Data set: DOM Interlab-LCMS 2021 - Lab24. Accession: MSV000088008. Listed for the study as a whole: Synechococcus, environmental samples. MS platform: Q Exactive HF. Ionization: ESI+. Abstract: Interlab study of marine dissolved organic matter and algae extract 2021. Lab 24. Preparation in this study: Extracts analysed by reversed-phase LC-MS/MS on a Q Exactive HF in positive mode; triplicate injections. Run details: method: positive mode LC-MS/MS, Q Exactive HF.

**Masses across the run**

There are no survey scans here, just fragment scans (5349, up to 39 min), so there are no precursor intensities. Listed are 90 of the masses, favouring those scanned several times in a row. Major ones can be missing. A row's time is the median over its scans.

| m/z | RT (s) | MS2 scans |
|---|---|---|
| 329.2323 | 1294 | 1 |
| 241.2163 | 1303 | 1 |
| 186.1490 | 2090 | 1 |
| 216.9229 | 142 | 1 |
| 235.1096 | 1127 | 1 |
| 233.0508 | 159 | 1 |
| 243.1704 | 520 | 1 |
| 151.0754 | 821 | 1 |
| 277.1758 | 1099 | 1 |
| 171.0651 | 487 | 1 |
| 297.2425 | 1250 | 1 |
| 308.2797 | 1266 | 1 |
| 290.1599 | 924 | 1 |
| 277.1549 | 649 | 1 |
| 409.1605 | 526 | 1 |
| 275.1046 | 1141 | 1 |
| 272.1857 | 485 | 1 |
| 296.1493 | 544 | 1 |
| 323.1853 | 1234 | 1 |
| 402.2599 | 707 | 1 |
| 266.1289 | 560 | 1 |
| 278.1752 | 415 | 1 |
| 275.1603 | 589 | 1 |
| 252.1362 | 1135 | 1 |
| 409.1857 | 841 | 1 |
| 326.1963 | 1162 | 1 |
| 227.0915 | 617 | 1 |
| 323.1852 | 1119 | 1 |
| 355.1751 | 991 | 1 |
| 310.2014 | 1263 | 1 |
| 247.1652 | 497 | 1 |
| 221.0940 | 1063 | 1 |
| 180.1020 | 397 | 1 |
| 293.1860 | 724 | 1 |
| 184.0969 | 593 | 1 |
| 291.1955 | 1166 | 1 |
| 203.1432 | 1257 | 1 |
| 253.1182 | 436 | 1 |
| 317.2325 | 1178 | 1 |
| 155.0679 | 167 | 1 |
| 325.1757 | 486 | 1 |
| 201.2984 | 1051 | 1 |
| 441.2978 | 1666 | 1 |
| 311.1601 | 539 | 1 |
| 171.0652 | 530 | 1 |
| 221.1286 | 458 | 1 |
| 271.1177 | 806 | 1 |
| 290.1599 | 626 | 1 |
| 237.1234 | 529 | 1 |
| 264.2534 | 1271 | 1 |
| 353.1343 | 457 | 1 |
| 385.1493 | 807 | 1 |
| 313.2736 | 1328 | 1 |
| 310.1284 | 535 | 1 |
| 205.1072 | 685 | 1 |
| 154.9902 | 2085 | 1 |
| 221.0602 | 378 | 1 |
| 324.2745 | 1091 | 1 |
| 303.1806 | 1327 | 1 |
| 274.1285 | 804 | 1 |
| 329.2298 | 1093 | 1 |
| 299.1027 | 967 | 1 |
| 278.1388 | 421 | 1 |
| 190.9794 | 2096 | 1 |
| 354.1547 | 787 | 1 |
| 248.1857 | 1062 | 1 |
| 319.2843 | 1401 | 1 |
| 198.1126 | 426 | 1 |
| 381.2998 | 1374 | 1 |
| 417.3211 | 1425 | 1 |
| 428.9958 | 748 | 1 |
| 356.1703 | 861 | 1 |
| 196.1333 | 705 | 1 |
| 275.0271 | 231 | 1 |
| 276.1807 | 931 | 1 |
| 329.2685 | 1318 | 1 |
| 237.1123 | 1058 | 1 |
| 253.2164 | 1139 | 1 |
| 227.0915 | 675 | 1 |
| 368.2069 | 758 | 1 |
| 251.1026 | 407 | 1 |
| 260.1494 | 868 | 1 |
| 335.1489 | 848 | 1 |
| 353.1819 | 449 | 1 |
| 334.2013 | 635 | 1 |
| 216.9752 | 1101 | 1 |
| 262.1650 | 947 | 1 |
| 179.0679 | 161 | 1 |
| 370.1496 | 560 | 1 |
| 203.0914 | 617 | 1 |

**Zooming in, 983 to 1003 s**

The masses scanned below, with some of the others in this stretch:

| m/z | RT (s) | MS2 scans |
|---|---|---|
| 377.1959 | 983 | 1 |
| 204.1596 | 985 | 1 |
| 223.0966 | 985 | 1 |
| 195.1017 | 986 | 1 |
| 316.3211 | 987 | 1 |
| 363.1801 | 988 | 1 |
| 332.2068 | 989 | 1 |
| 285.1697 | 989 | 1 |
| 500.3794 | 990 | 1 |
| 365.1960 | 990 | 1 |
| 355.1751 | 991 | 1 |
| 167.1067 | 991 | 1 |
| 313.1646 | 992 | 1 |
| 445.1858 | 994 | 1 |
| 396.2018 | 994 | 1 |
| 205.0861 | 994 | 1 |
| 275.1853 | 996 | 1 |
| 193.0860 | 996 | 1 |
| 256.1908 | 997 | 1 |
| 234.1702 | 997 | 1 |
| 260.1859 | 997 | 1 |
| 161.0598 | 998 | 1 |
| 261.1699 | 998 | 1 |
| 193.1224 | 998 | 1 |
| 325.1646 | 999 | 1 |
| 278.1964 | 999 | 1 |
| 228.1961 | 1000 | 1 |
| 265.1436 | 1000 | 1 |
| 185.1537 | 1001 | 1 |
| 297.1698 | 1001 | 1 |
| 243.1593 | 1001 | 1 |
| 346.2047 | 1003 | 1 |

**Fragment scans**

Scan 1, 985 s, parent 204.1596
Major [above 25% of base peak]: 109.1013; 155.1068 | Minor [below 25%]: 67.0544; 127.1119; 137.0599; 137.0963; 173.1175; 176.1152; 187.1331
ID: The ion is C10H22NO3+.
Peak formulas, by exact mass: 187.1331: C10H19O3+ (loss of NH3); 173.1175: C9H17O3+ (loss of CH5N); 155.1068: C9H15O2+; 137.0963: C9H13O+; 127.1119: C8H15O+ (loss of C2H7NO2); 109.1013: C8H13+; 67.0544: C5H7+

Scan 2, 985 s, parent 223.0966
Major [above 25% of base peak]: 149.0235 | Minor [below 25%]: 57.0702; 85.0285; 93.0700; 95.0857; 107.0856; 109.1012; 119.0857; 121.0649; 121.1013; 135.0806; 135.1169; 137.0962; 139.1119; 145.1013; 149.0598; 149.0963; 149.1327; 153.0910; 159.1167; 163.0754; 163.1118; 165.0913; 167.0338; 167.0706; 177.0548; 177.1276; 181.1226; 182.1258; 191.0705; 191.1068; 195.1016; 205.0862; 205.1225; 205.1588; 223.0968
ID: The ion is C12H15O4+.
Peak formulas, by exact mass: 223.0968: precursor; 205.0862: C12H13O3+ (loss of H2O); 195.1016: C11H15O3+ (loss of CO); 191.0705: C11H11O3+ (loss of CH4O); 177.0548: C10H9O3+ (loss of C2H6O); 163.0754: C10H11O2+ (loss of C2H4O2); 149.0963: C10H13O+ (loss of C2H2O3); 149.0235: C8H5O3+ (loss of C4H10O); 145.1013: C11H13+ (loss of CH2O4); 137.0962: C9H13O+ (loss of C3H2O3); 135.1169: C10H15+ (loss of C2O4); 135.0806: C9H11O+ (loss of C3H4O3); 121.1013: C9H13+ (loss of C3H2O4); 119.0857: C9H11+ (loss of C3H4O4); 107.0856: C8H11+ (loss of C4H4O4); 85.0285: C4H5O2+ (loss of C8H10O2)

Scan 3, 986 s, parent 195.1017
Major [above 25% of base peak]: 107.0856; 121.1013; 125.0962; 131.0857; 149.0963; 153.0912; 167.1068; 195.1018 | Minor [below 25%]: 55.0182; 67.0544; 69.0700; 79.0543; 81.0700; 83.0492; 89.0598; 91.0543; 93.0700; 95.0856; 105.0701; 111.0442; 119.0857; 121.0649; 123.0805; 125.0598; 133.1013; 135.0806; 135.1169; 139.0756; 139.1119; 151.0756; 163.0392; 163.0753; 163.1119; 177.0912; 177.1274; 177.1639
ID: The ion is C11H15O3+.
Peak formulas, by exact mass: 195.1018: precursor; 177.0912: C11H13O2+ (loss of H2O); 167.1068: C10H15O2+ (loss of CO); 163.0753: C10H11O2+ (loss of CH4O); 153.0912: C9H13O2+ (loss of C2H2O); 151.0756: C9H11O2+ (loss of C2H4O); 149.0963: C10H13O+ (loss of CH2O2); 139.1119: C9H15O+ (loss of C2O2); 139.0756: C8H11O2+ (loss of C3H4O); 135.0806: C9H11O+ (loss of C2H4O2); 133.1013: C10H13+ (loss of CH2O3); 131.0857: C10H11+ (loss of CH2O2 + H2O); 125.0962: C8H13O+ (loss of C3H2O2); 125.0598: C7H9O2+ (loss of C4H6O); 123.0805: C8H11O+ (loss of C3H4O2); 121.1013: C9H13+ (loss of C2H2O3); 121.0649: C8H9O+ (loss of C3H6O2); 119.0857: C9H11+ (loss of C2H4O3); 111.0442: C6H7O2+ (loss of C5H8O); 107.0856: C8H11+ (loss of C3H4O3); 105.0701: C8H9+ (loss of C3H6O3); 95.0856: C7H11+ (loss of C4H4O3); 93.0700: C7H9+ (loss of C4H6O3); 91.0543: C7H7+ (loss of C4H8O3); 81.0700: C6H9+ (loss of C5H6O3); 79.0543: C6H7+ (loss of C5H8O3); 67.0544: C5H7+ (loss of C6H8O3); 55.0182: C3H3O+ (loss of C8H12O2)

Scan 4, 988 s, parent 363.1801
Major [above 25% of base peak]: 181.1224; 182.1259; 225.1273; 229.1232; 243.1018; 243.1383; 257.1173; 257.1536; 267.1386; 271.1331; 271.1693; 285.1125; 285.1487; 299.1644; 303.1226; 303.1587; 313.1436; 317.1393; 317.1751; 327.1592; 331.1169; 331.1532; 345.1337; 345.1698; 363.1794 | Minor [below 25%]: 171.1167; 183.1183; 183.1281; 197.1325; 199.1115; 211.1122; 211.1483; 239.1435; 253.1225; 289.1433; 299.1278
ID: C20H27O6+; most likely C20H26O6 as [M+H]+. No structure assigned.
Peak formulas, by exact mass: 363.1794: precursor; 345.1698: C20H25O5+ (loss of H2O); 327.1592: C20H23O4+ (loss of 2 H2O); 317.1751: C19H25O4+ (loss of CH2O2); 317.1393: C18H21O5+ (loss of C2H6O); 313.1436: C19H21O4+; 303.1587: C18H23O4+ (loss of C2H4O2); 303.1226: C17H19O5+ (loss of C3H8O); 299.1644: C19H23O3+ (loss of CH2O2 + H2O); 299.1278: C18H19O4+; 289.1433: C17H21O4+ (loss of C3H6O2); 285.1487: C18H21O3+ (loss of C2H6O3); 285.1125: C17H17O4+; 271.1693: C18H23O2+ (loss of C2H4O4); 271.1331: C17H19O3+ (loss of C3H8O3); 267.1386: C18H19O2+; 257.1536: C17H21O2+ (loss of C3H6O4); 257.1173: C16H17O3+ (loss of C4H10O3); 253.1225: C17H17O2+; 243.1383: C16H19O2+ (loss of C4H8O4); 243.1018: C15H15O3+ (loss of C5H12O3); 239.1435: C17H19O+ (loss of C3H8O5); 229.1232: C15H17O2+ (loss of C5H10O4); 225.1273: C16H17O+ (loss of C4H10O5); 211.1483: C16H19+ (loss of C4H8O6); 211.1122: C15H15O+ (loss of C5H12O5); 199.1115: C14H15O+ (loss of C6H12O5); 197.1325: C15H17+ (loss of C5H10O6); 181.1224: C11H17O2+ (loss of C9H10O4); 171.1167: C13H15+ (loss of C7H12O6)
Ranked candidates for C20H26O6 [M+H]+: C=C1CC23CC1CCC2C1(CCC(=O)O)OC(=O)C(C)C1C3C(=O)OC: 0.06; C=C1CC23CC1CCC2C12CC(OC)C(O)C(C)(C(=O)O1)C2C3C(=O)O: 0.04; C=CC1(C)CCC2C(C)(C)C3C=C(CC(=O)OC)C2(OC3=O)C1C(=O)O: 0.04; gibberellin A34 methyl ester, C=C1CC23CC1CCC2C12CC(O)C(O)C(C)(C(=O)O1)C2C3C(=O)OC: 0.04; not listed: 0.82

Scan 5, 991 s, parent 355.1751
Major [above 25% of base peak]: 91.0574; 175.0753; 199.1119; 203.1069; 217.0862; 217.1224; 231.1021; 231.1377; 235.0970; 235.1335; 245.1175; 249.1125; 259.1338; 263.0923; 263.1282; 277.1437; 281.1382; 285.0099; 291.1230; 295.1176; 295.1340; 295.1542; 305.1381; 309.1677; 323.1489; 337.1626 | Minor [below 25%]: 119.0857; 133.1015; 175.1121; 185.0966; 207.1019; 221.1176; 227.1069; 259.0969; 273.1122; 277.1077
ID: C18H27O7+; most likely C18H26O7 as [M+H]+. No structure assigned.
Peak formulas, by exact mass: 323.1489: C17H23O6+ (loss of CH4O); 305.1381: C17H21O5+; 295.1542: C16H23O5+ (loss of C2H4O2); 295.1176: C15H19O6+ (loss of C3H8O); 291.1230: C16H19O5+; 281.1382: C15H21O5+ (loss of C3H6O2); 277.1437: C16H21O4+ (loss of C2H6O3); 277.1077: C15H17O5+; 273.1122: C16H17O4+; 263.1282: C15H19O4+ (loss of C3H8O3); 259.1338: C16H19O3+; 259.0969: C15H15O4+; 249.1125: C14H17O4+ (loss of C4H10O3); 245.1175: C15H17O3+; 235.1335: C14H19O3+ (loss of C4H8O4); 235.0970: C13H15O4+ (loss of C5H12O3); 231.1377: C15H19O2+ (loss of C3H8O5); 227.1069: C15H15O2+; 221.1176: C13H17O3+ (loss of C5H10O4); 217.1224: C14H17O2+ (loss of C4H10O5); 207.1019: C12H15O3+ (loss of C6H12O4); 203.1069: C13H15O2+ (loss of C5H12O5); 185.0966: C13H13O+; 175.1121: C12H15O+ (loss of C6H12O6); 175.0753: C11H11O2+ (loss of C7H16O5); 133.1015: C10H13+; 119.0857: C9H11+

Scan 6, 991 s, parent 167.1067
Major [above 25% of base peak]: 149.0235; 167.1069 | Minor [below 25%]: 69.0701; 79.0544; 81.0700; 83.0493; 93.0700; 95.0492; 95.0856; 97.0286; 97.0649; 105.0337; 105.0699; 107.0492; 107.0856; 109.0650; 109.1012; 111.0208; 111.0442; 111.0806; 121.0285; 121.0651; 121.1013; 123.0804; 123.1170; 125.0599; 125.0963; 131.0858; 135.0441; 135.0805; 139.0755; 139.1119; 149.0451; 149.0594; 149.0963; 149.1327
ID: C10H15O2+; most likely C10H14O2 as [M+H]+. No structure assigned.
Peak formulas, by exact mass: 167.1069: precursor; 149.0963: C10H13O+ (loss of H2O); 139.1119: C9H15O+ (loss of CO); 139.0755: C8H11O2+ (loss of C2H4); 131.0858: C10H11+ (loss of 2 H2O); 125.0963: C8H13O+ (loss of C2H2O); 125.0599: C7H9O2+ (loss of C3H6); 123.1170: C9H15+ (loss of CO2); 123.0804: C8H11O+ (loss of C2H4O); 121.1013: C9H13+ (loss of CH2O2); 121.0651: C8H9O+ (loss of C2H6O); 111.0806: C7H11O+ (loss of C3H4O); 111.0442: C6H7O2+ (loss of C4H8); 109.0650: C7H9O+ (loss of C3H6O); 107.0856: C8H11+ (loss of C2H4O2); 107.0492: C7H7O+ (loss of C3H8O); 97.0649: C6H9O+ (loss of C4H6O); 95.0856: C7H11+ (loss of C3H4O2); 93.0700: C7H9+ (loss of C3H6O2); 83.0493: C5H7O+ (loss of C5H8O); 81.0700: C6H9+ (loss of C4H6O2); 79.0544: C6H7+ (loss of C4H8O2)

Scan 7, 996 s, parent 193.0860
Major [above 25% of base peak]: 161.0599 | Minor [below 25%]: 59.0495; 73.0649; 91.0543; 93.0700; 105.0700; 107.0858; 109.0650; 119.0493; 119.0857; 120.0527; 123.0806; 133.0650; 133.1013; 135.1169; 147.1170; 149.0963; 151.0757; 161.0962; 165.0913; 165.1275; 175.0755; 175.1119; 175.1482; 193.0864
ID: The ion is C11H13O3+.
Peak formulas, by exact mass: 193.0864: precursor; 161.0599: C10H9O2+ (loss of CH4O); 133.0650: C9H9O+ (loss of C2H4O2); 119.0857: C9H11+ (loss of C2H2O3); 105.0700: C8H9+ (loss of C3H4O3)

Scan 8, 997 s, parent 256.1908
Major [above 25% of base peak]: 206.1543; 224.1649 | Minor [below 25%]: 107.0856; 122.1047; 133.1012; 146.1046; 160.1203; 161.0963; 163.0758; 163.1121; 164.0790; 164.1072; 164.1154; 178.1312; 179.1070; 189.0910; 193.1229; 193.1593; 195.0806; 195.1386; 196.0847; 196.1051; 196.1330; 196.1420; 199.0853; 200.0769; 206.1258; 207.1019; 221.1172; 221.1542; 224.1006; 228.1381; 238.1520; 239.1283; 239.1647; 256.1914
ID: The ion is C14H26NO3+.
Peak formulas, by exact mass: 256.1914: precursor; 224.1649: C13H22NO2+ (loss of CH4O); 206.1543: C13H20NO+

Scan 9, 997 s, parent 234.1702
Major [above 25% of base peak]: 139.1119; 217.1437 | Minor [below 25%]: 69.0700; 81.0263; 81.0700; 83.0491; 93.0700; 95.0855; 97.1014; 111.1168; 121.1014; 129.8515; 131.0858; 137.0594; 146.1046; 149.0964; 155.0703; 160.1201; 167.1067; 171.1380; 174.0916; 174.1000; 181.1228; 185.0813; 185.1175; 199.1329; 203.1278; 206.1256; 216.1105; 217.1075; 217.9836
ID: The ion is C11H24NO4+.
Peak formulas, by exact mass: 217.1437: C11H21O4+ (loss of NH3); 203.1278: C10H19O4+ (loss of CH5N); 171.1380: C10H19O2+ (loss of CH5NO2); 149.0964: C10H13O+; 139.1119: C9H15O+; 121.1014: C9H13+

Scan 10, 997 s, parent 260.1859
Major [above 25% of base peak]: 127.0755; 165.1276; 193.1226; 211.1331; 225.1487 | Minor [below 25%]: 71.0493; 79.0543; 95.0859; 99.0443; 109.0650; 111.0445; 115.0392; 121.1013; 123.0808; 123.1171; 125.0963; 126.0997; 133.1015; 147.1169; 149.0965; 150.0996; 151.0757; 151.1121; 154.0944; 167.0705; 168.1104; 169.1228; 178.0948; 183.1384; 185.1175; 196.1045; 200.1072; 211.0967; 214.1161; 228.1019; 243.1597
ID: The ion is C13H26NO4+.
Peak formulas, by exact mass: 243.1597: C13H23O4+ (loss of NH3); 225.1487: C13H21O3+ (loss of H2O + NH3); 211.1331: C12H19O3+; 193.1226: C12H17O2+; 185.1175: C10H17O3+ (loss of C3H9NO); 183.1384: C11H19O2+ (loss of C2H7NO2); 165.1276: C11H17O+; 149.0965: C10H13O+; 147.1169: C11H15+; 127.0755: C7H11O2+ (loss of C6H15NO2); 123.1171: C9H15+ (loss of C4H11NO4); 123.0808: C8H11O+; 109.0650: C7H9O+; 79.0543: C6H7+; 71.0493: C4H7O+ (loss of C9H19NO3)

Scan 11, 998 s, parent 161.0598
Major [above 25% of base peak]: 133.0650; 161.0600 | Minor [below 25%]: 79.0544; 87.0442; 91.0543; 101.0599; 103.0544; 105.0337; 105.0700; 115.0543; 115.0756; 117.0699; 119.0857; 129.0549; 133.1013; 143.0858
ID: The ion is C10H9O2+.
Peak formulas, by exact mass: 161.0600: precursor; 133.0650: C9H9O+ (loss of CO); 117.0699: C9H9+ (loss of CO2); 105.0700: C8H9+ (loss of C2O2); 91.0543: C7H7+ (loss of C3H2O2)

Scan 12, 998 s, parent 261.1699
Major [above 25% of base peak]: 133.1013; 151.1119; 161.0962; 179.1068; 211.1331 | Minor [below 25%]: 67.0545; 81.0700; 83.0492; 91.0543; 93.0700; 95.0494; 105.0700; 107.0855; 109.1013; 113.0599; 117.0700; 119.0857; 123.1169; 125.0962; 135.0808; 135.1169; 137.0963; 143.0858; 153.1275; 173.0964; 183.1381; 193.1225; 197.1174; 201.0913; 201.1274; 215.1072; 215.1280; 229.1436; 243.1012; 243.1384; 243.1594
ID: C13H25O5+; most likely C13H24O5 as [M+H]+. No structure assigned.
Peak formulas, by exact mass: 243.1594: C13H23O4+ (loss of H2O); 229.1436: C12H21O4+ (loss of CH4O); 215.1280: C11H19O4+ (loss of C2H6O); 211.1331: C12H19O3+; 197.1174: C11H17O3+; 183.1381: C11H19O2+ (loss of C2H6O3); 179.1068: C11H15O2+; 161.0962: C11H13O+; 151.1119: C10H15O+; 133.1013: C10H13+; 119.0857: C9H11+; 109.1013: C8H13+ (loss of C5H12O5); 107.0855: C8H11+; 91.0543: C7H7+

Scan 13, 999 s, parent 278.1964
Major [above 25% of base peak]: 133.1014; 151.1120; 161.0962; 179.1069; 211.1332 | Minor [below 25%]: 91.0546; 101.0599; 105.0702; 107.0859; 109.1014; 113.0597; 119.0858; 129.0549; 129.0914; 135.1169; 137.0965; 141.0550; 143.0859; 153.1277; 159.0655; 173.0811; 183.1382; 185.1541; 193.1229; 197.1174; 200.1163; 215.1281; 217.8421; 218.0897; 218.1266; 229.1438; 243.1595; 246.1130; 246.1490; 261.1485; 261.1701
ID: Appears at about the same time as scan 12, and together they fit one molecule, C13H24O5, as [M+H]+ there and [M+NH4]+ here. So this ion is probably C13H28NO5+.
Peak formulas, by exact mass: 261.1701: C13H25O5+ (loss of NH3); 243.1595: C13H23O4+ (loss of H2O + NH3); 229.1438: C12H21O4+; 215.1281: C11H19O4+; 211.1332: C12H19O3+; 197.1174: C11H17O3+; 193.1229: C12H17O2+; 183.1382: C11H19O2+; 179.1069: C11H15O2+; 161.0962: C11H13O+; 151.1120: C10H15O+; 133.1014: C10H13+; 113.0597: C6H9O2+

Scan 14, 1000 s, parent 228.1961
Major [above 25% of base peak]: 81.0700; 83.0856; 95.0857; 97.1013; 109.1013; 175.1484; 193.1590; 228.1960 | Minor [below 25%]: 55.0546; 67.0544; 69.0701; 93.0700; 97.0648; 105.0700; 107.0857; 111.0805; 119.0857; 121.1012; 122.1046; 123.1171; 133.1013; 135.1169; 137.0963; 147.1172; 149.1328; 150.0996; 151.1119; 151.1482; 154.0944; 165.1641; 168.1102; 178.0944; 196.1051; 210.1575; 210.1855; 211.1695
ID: The ion is C13H26NO2+. Likely class: Fatty Acyls.
Peak formulas, by exact mass: 228.1960: precursor; 211.1695: C13H23O2+ (loss of NH3); 210.1855: C13H24NO+ (loss of H2O); 193.1590: C13H21O+ (loss of H2O + NH3); 175.1484: C13H19+ (loss of 2 H2O + NH3); 165.1641: C12H21+ (loss of CH5NO2); 151.1482: C11H19+ (loss of C2H7NO2); 151.1119: C10H15O+; 149.1328: C11H17+; 147.1172: C11H15+; 135.1169: C10H15+; 133.1013: C10H13+; 123.1171: C9H15+ (loss of C4H11NO2); 121.1012: C9H13+; 119.0857: C9H11+; 111.0805: C7H11O+ (loss of C6H15NO); 109.1013: C8H13+ (loss of C5H13NO2); 107.0857: C8H11+; 105.0700: C8H9+; 97.1013: C7H13+ (loss of C6H13NO2); 97.0648: C6H9O+ (loss of C7H17NO); 95.0857: C7H11+ (loss of C6H15NO2); 93.0700: C7H9+; 83.0856: C6H11+ (loss of C7H15NO2); 81.0700: C6H9+ (loss of C7H17NO2); 69.0701: C5H9+ (loss of C8H17NO2); 67.0544: C5H7+ (loss of C8H19NO2); 55.0546: C4H7+ (loss of C9H19NO2)

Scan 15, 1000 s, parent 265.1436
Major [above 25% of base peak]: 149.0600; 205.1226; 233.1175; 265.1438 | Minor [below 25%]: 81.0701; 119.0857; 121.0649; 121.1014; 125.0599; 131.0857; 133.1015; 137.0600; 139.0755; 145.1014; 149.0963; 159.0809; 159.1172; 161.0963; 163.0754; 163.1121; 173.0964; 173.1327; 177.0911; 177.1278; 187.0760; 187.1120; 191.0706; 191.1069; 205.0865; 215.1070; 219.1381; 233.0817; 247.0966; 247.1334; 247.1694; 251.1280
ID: The ion is C15H21O4+.
Peak formulas, by exact mass: 265.1438: precursor; 251.1280: C14H19O4+ (loss of CH2); 247.1334: C15H19O3+ (loss of H2O); 233.1175: C14H17O3+ (loss of CH4O); 219.1381: C14H19O2+ (loss of CH2O2); 215.1070: C14H15O2+; 205.1226: C13H17O2+ (loss of C2H4O2); 205.0865: C12H13O3+ (loss of C3H8O); 191.1069: C12H15O2+ (loss of C3H6O2); 187.1120: C13H15O+ (loss of C2H6O3); 187.0760: C12H11O2+; 177.0911: C11H13O2+ (loss of C4H8O2); 173.1327: C13H17+ (loss of C2H4O4); 173.0964: C12H13O+ (loss of C3H8O3); 163.1121: C11H15O+ (loss of C4H6O3); 163.0754: C10H11O2+ (loss of C5H10O2); 161.0963: C11H13O+ (loss of C4H8O3); 159.1172: C12H15+ (loss of C3H6O4); 159.0809: C11H11O+ (loss of C4H10O3); 149.0963: C10H13O+ (loss of C5H8O3); 149.0600: C9H9O2+ (loss of C6H12O2); 145.1014: C11H13+ (loss of C4H8O4); 139.0755: C8H11O2+ (loss of C7H10O2); 133.1015: C10H13+ (loss of C5H8O4); 131.0857: C10H11+ (loss of C5H10O4); 125.0599: C7H9O2+ (loss of C8H12O2); 121.1014: C9H13+ (loss of C6H8O4); 121.0649: C8H9O+ (loss of C7H12O3); 119.0857: C9H11+ (loss of C6H10O4); 81.0701: C6H9+ (loss of C9H12O4)

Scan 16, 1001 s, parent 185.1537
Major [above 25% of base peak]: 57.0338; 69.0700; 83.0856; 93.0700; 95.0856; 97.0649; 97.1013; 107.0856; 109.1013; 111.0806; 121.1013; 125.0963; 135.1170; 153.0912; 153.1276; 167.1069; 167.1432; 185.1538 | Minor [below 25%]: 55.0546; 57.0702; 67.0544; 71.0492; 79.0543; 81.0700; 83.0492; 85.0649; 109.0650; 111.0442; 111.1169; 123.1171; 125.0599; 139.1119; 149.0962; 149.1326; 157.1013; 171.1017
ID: C11H21O2+; most likely C11H20O2 as [M+H]+. No structure assigned.
Peak formulas, by exact mass: 185.1538: precursor; 167.1432: C11H19O+ (loss of H2O); 153.1276: C10H17O+ (loss of CH4O); 149.1326: C11H17+ (loss of 2 H2O); 139.1119: C9H15O+ (loss of C2H6O); 135.1170: C10H15+; 125.0963: C8H13O+ (loss of C3H8O); 123.1171: C9H15+ (loss of C2H6O2); 121.1013: C9H13+; 111.1169: C8H15+ (loss of C3H6O2); 111.0806: C7H11O+ (loss of C4H10O); 109.1013: C8H13+ (loss of C3H8O2); 107.0856: C8H11+; 97.1013: C7H13+ (loss of C4H8O2); 97.0649: C6H9O+ (loss of C5H12O); 95.0856: C7H11+ (loss of C4H10O2); 93.0700: C7H9+; 85.0649: C5H9O+ (loss of C6H12O); 83.0856: C6H11+ (loss of C5H10O2); 83.0492: C5H7O+ (loss of C6H14O); 81.0700: C6H9+ (loss of C5H12O2); 79.0543: C6H7+; 71.0492: C4H7O+ (loss of C7H14O); 69.0700: C5H9+ (loss of C6H12O2); 67.0544: C5H7+ (loss of C6H14O2); 57.0702: C4H9+ (loss of C7H12O2); 57.0338: C3H5O+ (loss of C8H16O); 55.0546: C4H7+ (loss of C7H14O2)

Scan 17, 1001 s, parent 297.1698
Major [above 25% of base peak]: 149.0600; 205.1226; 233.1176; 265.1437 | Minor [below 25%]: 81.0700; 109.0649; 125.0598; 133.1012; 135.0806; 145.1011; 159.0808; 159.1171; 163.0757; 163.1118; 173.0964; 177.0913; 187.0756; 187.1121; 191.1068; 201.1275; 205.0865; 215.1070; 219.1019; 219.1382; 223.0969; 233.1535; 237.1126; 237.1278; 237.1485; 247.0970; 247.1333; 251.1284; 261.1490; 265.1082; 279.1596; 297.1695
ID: C16H25O5+; most likely C16H24O5 as [M+H]+. No structure assigned.
Peak formulas, by exact mass: 297.1695: precursor; 279.1596: C16H23O4+ (loss of H2O); 265.1437: C15H21O4+ (loss of CH4O); 261.1490: C16H21O3+ (loss of 2 H2O); 251.1284: C14H19O4+ (loss of C2H6O); 247.1333: C15H19O3+; 237.1485: C14H21O3+ (loss of C2H4O2); 237.1126: C13H17O4+ (loss of C3H8O); 233.1535: C15H21O2+ (loss of CH2O2 + H2O); 233.1176: C14H17O3+; 223.0969: C12H15O4+ (loss of C4H10O); 219.1382: C14H19O2+ (loss of C2H6O3); 219.1019: C13H15O3+; 215.1070: C14H15O2+; 205.1226: C13H17O2+ (loss of C3H8O3); 201.1275: C14H17O+; 191.1068: C12H15O2+ (loss of C4H10O3); 187.1121: C13H15O+; 177.0913: C11H13O2+ (loss of C5H12O3); 163.1118: C11H15O+ (loss of C5H10O4); 163.0757: C10H11O2+ (loss of C6H14O3); 159.1171: C12H15+ (loss of C4H10O5); 159.0808: C11H11O+; 149.0600: C9H9O2+ (loss of C7H16O3); 145.1011: C11H13+ (loss of C5H12O5); 135.0806: C9H11O+ (loss of C7H14O4); 133.1012: C10H13+ (loss of C6H12O5); 125.0598: C7H9O2+ (loss of C9H16O3); 109.0649: C7H9O+ (loss of C9H16O4); 81.0700: C6H9+

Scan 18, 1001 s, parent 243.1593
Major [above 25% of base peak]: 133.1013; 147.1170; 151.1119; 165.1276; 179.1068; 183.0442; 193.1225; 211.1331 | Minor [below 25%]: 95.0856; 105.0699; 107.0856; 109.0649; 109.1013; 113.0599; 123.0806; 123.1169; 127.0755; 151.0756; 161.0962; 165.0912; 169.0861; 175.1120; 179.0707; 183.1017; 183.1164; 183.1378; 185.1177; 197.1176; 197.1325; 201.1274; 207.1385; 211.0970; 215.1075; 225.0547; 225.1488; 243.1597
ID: The ion is C13H23O4+.
Peak formulas, by exact mass: 243.1597: precursor; 225.1488: C13H21O3+ (loss of H2O); 211.1331: C12H19O3+ (loss of CH4O); 207.1385: C13H19O2+ (loss of 2 H2O); 197.1176: C11H17O3+ (loss of C2H6O); 193.1225: C12H17O2+; 185.1177: C10H17O3+ (loss of C3H6O); 183.1378: C11H19O2+ (loss of C2H4O2); 183.1017: C10H15O3+ (loss of C3H8O); 179.1068: C11H15O2+; 175.1120: C12H15O+; 169.0861: C9H13O3+ (loss of C4H10O); 165.1276: C11H17O+ (loss of C2H6O3); 165.0912: C10H13O2+; 161.0962: C11H13O+; 151.1119: C10H15O+ (loss of C3H8O3); 147.1170: C11H15+; 133.1013: C10H13+; 127.0755: C7H11O2+ (loss of C6H12O2); 123.1169: C9H15+ (loss of C4H8O4); 123.0806: C8H11O+ (loss of C5H12O3); 113.0599: C6H9O2+ (loss of C7H14O2); 109.1013: C8H13+ (loss of C5H10O4); 109.0649: C7H9O+ (loss of C6H14O3); 107.0856: C8H11+ (loss of C5H12O4); 105.0699: C8H9+; 95.0856: C7H11+ (loss of C6H12O4)

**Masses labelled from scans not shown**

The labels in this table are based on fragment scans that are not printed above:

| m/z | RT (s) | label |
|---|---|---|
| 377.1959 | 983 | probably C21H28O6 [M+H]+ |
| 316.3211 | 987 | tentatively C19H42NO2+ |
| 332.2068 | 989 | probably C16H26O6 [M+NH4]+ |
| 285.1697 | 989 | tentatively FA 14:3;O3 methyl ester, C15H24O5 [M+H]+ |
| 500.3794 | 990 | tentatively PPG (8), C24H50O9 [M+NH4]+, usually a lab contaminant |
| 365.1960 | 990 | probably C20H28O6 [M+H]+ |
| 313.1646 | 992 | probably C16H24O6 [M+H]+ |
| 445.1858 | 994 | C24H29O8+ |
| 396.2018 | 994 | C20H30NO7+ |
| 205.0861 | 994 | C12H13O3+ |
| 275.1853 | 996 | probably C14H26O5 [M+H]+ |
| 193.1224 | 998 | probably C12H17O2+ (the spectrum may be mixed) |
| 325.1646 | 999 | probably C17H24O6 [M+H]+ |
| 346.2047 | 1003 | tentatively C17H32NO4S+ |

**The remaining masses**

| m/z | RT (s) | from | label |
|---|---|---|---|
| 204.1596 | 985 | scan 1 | C10H22NO3+ |
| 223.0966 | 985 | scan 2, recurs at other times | C12H15O4+ (perhaps background, or a peak's tail) |
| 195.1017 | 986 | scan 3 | C11H15O3+ |
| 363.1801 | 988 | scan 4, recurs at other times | probably C20H26O6 [M+H]+ (perhaps background, or a peak's tail) |
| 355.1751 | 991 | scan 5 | probably C18H26O7 [M+H]+ |
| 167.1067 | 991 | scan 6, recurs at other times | probably C10H14O2 [M+H]+ (perhaps background, or a peak's tail) |
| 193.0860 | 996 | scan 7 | C11H13O3+ |
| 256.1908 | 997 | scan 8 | C14H26NO3+ |
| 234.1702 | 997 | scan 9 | C11H24NO4+ |
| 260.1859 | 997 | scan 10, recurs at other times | C13H26NO4+ (perhaps background, or a peak's tail) |
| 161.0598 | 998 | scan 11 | C10H9O2+ |
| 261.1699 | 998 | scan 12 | probably C13H24O5 [M+H]+ |
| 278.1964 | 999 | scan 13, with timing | probably [M+NH4]+ of the molecule that gives 261.1699 (C13H24O5) |
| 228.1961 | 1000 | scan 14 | C13H26NO2+ |
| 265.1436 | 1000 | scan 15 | C15H21O4+ |
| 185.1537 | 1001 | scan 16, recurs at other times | probably C11H20O2 [M+H]+ (perhaps background, or a peak's tail) |
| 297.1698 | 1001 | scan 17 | probably C16H24O5 [M+H]+ |
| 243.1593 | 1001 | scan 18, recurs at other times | C13H23O4+ (perhaps background, or a peak's tail) |

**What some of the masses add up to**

- At 998 s, 2 masses probably come from one molecule, C13H24O5: 261.1699 [M+H]+ and 278.1964 [M+NH4]+.